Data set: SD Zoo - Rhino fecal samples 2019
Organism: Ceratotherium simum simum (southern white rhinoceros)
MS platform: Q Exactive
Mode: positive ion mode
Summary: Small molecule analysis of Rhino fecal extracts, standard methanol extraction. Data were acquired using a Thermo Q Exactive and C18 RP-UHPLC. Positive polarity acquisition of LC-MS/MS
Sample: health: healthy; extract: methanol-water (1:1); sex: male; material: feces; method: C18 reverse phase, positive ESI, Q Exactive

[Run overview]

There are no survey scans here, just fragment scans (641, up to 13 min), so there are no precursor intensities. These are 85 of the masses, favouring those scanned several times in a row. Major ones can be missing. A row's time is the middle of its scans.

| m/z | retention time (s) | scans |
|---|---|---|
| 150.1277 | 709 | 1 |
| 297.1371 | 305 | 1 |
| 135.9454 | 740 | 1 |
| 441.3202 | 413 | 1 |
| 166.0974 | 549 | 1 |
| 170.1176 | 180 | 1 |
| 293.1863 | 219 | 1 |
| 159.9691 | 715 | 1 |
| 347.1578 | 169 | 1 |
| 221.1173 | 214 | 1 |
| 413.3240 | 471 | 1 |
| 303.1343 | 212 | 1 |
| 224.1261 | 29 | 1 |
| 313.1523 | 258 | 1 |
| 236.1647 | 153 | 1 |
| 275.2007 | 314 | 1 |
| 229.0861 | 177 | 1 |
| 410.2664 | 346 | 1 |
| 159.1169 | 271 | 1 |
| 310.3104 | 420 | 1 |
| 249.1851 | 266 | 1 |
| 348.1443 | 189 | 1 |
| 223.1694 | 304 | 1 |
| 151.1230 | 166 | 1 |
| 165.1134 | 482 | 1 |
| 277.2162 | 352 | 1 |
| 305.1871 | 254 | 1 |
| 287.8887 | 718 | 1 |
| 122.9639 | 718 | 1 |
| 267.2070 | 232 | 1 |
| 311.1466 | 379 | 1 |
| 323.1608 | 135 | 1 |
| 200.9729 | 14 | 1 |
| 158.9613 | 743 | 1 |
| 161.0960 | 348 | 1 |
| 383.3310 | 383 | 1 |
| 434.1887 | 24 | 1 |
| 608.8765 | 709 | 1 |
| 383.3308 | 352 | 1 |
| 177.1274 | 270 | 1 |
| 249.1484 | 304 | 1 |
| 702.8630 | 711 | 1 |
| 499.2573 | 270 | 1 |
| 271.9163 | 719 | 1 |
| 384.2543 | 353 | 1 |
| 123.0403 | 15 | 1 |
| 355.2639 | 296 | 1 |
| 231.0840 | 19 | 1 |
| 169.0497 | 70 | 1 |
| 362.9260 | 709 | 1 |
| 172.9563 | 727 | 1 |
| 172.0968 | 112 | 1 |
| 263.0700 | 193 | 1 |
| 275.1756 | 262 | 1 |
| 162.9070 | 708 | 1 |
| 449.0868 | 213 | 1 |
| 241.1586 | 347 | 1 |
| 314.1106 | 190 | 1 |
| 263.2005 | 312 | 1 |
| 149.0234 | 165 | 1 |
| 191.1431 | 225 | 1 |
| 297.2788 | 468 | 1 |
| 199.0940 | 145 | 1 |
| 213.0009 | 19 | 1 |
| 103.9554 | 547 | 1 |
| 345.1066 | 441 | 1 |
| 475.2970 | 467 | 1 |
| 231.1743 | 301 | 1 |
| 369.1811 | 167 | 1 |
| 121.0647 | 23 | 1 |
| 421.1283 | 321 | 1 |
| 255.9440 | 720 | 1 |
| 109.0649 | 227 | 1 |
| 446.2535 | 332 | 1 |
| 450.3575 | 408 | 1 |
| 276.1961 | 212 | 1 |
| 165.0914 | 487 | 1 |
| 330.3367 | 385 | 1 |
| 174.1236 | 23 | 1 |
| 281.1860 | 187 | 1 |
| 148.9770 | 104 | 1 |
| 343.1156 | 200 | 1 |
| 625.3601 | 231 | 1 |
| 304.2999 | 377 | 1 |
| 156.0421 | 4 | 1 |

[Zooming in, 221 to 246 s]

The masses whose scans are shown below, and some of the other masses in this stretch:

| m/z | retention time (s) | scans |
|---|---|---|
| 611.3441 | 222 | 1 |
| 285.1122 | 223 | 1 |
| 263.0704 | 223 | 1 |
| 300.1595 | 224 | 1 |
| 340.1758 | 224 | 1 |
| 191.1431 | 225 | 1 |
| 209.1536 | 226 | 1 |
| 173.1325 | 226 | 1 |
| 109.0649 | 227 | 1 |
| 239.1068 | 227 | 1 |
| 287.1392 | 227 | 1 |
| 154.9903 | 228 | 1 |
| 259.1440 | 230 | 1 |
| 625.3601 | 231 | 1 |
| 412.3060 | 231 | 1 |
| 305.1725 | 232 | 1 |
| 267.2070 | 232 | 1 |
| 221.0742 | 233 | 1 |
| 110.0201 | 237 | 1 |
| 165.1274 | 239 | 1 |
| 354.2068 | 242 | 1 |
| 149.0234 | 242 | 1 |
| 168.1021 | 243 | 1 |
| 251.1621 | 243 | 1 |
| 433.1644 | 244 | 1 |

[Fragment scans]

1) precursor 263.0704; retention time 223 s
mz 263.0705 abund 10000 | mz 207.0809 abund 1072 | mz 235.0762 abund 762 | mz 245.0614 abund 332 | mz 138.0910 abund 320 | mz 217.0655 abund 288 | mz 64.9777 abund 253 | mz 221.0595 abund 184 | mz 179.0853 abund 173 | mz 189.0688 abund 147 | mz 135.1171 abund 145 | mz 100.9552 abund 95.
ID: Composition C17H11O3+; not identified further.
Fragment ions: 179.0853: C14H11+ (loss of C3O3) | 207.0809: C15H11O+ (loss of C2O2) | 217.0655: C16H9O+ (loss of CH2O2) | 221.0595: C15H9O2+ (loss of C2H2O) | 235.0762: C16H11O2+ (loss of CO) | 263.0705: C17H11O3+ precursor

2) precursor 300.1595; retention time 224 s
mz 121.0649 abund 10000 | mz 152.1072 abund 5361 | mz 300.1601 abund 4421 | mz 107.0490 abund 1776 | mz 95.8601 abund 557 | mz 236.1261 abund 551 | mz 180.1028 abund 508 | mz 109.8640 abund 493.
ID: C18H22NO3+; most likely C18H21NO3 as [M+H]+. No structure assigned.
Fragment ions: 107.0490: C7H7O+ (loss of C11H15NO2) | 121.0649: C8H9O+ (loss of C10H13NO2) | 152.1072: C9H14NO+ (loss of C9H8O2) | 180.1028: C10H14NO2+ (loss of C8H8O) | 300.1601: C18H22NO3+ precursor

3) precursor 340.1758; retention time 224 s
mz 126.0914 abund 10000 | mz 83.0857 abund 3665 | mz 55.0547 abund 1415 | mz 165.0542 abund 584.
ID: Best ion formula, uncertain: C17H26NO6+.
Fragment ions: 55.0547: C4H7+ | 83.0857: C6H11+ | 126.0914: C7H12NO+ | 165.0542: C9H9O3+ (loss of C8H17NO3)

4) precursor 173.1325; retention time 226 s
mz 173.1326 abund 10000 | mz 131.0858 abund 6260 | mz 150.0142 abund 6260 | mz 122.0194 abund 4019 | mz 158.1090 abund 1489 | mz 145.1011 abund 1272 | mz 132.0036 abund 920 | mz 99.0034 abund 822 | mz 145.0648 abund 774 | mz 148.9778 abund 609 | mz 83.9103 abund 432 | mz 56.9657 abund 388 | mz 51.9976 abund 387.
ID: Composition C13H17+; not identified further.

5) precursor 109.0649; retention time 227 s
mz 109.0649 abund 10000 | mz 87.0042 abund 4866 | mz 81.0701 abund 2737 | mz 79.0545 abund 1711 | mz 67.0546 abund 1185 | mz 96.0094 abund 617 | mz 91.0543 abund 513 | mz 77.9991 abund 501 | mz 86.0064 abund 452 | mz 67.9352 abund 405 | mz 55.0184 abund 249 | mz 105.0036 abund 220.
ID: Composition C7H9O+; not identified further.
Fragment ions: 55.0184: C3H3O+ (loss of C4H6) | 67.0546: C5H7+ (loss of C2H2O) | 79.0545: C6H7+ (loss of CH2O) | 81.0701: C6H9+ (loss of CO) | 91.0543: C7H7+ (loss of H2O) | 109.0649: C7H9O+ precursor

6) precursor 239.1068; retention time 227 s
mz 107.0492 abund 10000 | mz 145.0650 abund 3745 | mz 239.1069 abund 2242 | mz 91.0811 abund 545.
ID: C16H15O2+; most likely C16H14O2 as [M+H]+. No structure assigned.
Fragment ions: 107.0492: C7H7O+ (loss of C9H8O) | 145.0650: C10H9O+ (loss of C6H6O) | 239.1069: C16H15O2+ precursor

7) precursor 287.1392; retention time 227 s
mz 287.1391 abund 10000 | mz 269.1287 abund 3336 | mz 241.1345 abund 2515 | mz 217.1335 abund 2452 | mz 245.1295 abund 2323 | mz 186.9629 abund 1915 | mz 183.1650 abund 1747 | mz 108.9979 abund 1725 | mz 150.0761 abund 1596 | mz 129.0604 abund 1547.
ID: C16H19N2O3+; most likely C16H18N2O3 as [M+H]+. No structure assigned.
Fragment ions: 217.1335: C13H17N2O+ (loss of C3H2O2) | 241.1345: C15H17N2O+ (loss of CH2O2) | 245.1295: C14H17N2O2+ (loss of C2H2O) | 269.1287: C16H17N2O2+ (loss of H2O) | 287.1391: C16H19N2O3+ precursor

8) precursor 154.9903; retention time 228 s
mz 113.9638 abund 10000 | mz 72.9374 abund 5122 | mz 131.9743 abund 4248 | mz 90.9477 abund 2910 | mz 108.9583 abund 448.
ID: Reads as inorganic or metal-containing ion.

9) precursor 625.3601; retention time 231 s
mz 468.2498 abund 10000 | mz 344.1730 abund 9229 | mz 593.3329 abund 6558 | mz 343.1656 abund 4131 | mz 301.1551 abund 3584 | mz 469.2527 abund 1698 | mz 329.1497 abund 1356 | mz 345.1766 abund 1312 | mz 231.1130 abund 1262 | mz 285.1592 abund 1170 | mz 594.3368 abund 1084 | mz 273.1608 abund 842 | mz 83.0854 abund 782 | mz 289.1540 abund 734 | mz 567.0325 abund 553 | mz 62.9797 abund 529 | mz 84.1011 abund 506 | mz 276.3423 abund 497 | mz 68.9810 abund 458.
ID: C34H49N4O7+; most likely C34H48N4O7 as [M+H]+. No structure assigned. Class: Tetrapyrroles and derivatives.
Fragment ions: 83.0854: C6H11+ | 231.1130: C13H15N2O2+ | 273.1608: C16H21N2O2+ | 285.1592: C17H21N2O2+ | 289.1540: C16H21N2O3+ | 301.1551: C17H21N2O3+ | 329.1497: C18H21N2O4+ | 343.1656: C19H23N2O4+ | 344.1730: C19H24N2O4+• | 468.2498: C26H34N3O5+ (loss of C8H15NO2) | 593.3329: C33H45N4O6+ (loss of CH4O)

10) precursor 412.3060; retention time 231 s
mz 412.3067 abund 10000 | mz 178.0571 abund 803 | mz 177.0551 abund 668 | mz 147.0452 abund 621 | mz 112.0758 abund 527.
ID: Best ion formula, uncertain: C23H42NO5+.

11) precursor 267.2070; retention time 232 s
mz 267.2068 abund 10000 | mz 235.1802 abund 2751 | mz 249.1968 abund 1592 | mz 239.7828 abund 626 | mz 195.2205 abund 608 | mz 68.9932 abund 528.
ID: C15H27N2O2+; most likely C15H26N2O2 as [M+H]+. No structure assigned.
Fragment ions: 235.1802: C14H23N2O+ (loss of CH4O) | 249.1968: C15H25N2O+ (loss of H2O) | 267.2068: C15H27N2O2+ precursor

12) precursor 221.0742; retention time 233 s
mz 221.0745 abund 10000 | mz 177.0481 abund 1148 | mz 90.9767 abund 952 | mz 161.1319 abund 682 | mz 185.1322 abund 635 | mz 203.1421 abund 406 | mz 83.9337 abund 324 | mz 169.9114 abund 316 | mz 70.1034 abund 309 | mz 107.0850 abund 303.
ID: [M+H]+ of C11H12N2OS; best candidate, uncertain: 2-(4-Morpholinyl)benzothiazole, c1ccc2sc(N3CCOCC3)nc2c1.

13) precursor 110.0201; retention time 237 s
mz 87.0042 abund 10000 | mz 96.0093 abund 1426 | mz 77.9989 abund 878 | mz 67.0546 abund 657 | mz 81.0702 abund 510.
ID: No formula scored well. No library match.

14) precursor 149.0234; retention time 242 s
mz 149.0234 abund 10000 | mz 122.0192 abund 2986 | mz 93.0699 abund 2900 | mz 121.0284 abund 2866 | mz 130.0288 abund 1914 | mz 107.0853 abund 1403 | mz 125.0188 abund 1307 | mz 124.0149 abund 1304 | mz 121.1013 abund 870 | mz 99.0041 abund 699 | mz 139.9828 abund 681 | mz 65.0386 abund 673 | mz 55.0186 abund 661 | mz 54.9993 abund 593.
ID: Composition C8H5O3+; not identified further. This scan alone may not settle the call.

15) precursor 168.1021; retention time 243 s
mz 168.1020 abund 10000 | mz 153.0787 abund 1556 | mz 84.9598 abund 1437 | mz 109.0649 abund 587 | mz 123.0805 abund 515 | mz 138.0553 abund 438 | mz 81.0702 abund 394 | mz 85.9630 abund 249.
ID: C9H14NO2+; most likely C9H13NO2 as [M+H]+. No structure assigned.
Fragment ions: 81.0702: C6H9+ (loss of C3H5NO2) | 109.0649: C7H9O+ (loss of C2H5NO) | 123.0805: C8H11O+ (loss of CH3NO) | 138.0553: C7H8NO2+ (loss of C2H6) | 153.0787: C8H11NO2+• | 168.1020: C9H14NO2+ precursor

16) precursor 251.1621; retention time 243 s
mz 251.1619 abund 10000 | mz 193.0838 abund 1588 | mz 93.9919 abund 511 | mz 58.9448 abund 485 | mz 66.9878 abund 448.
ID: Best ion formula, uncertain: C13H24NaO3+.
Possible structures for C13H24O3 [M+Na]+ (probability): menthyl lactate, CC1CCC(C(C)C)C(OC(=O)C(C)O)C1: 28% | other: 72%
Fragment ions: 193.0838: C9H14NaO3+ (loss of C4H10) | 251.1619: C13H24NaO3+ precursor

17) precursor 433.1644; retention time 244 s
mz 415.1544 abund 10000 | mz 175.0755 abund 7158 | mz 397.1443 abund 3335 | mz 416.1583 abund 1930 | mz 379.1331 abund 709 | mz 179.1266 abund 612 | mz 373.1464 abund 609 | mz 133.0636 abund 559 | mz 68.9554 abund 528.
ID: Mass differences fit H2O to 415.1544, 2 H2O to 397.1443. No formula scored well. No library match.

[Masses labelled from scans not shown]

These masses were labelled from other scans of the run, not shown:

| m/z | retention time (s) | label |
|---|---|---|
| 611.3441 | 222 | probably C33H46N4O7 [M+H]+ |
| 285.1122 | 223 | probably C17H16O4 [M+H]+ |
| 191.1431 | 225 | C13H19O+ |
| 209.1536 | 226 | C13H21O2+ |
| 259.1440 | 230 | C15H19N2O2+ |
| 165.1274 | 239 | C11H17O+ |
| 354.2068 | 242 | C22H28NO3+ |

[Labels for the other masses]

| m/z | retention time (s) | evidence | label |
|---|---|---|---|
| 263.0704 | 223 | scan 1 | C17H11O3+ |
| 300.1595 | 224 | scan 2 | probably C18H21NO3 [M+H]+ |
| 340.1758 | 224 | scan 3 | tentatively C17H26NO6+ |
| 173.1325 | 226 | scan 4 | probably C13H17+ |
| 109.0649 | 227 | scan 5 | C7H9O+ |
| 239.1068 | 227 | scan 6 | probably C16H14O2 [M+H]+ |
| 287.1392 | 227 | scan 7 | probably C16H18N2O3 [M+H]+ |
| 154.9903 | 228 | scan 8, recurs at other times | probably an inorganic or metal-containing ion (perhaps background, or a peak's tail) |
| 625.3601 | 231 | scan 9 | probably C34H48N4O7 [M+H]+ |
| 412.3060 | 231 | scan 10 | tentatively C23H42NO5+ |
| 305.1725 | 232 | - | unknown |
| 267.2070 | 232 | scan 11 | probably C15H26N2O2 [M+H]+ |
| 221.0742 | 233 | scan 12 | tentatively 2-(4-Morpholinyl)benzothiazole, C11H12N2OS [M+H]+, usually a lab contaminant |
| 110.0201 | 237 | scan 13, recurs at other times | unknown (perhaps background, or a peak's tail) |
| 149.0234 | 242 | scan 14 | probably C8H5O3+ |
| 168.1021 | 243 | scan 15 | probably C9H13NO2 [M+H]+ |
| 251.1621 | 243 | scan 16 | tentatively C13H24NaO3+ |
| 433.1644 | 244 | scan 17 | unknown |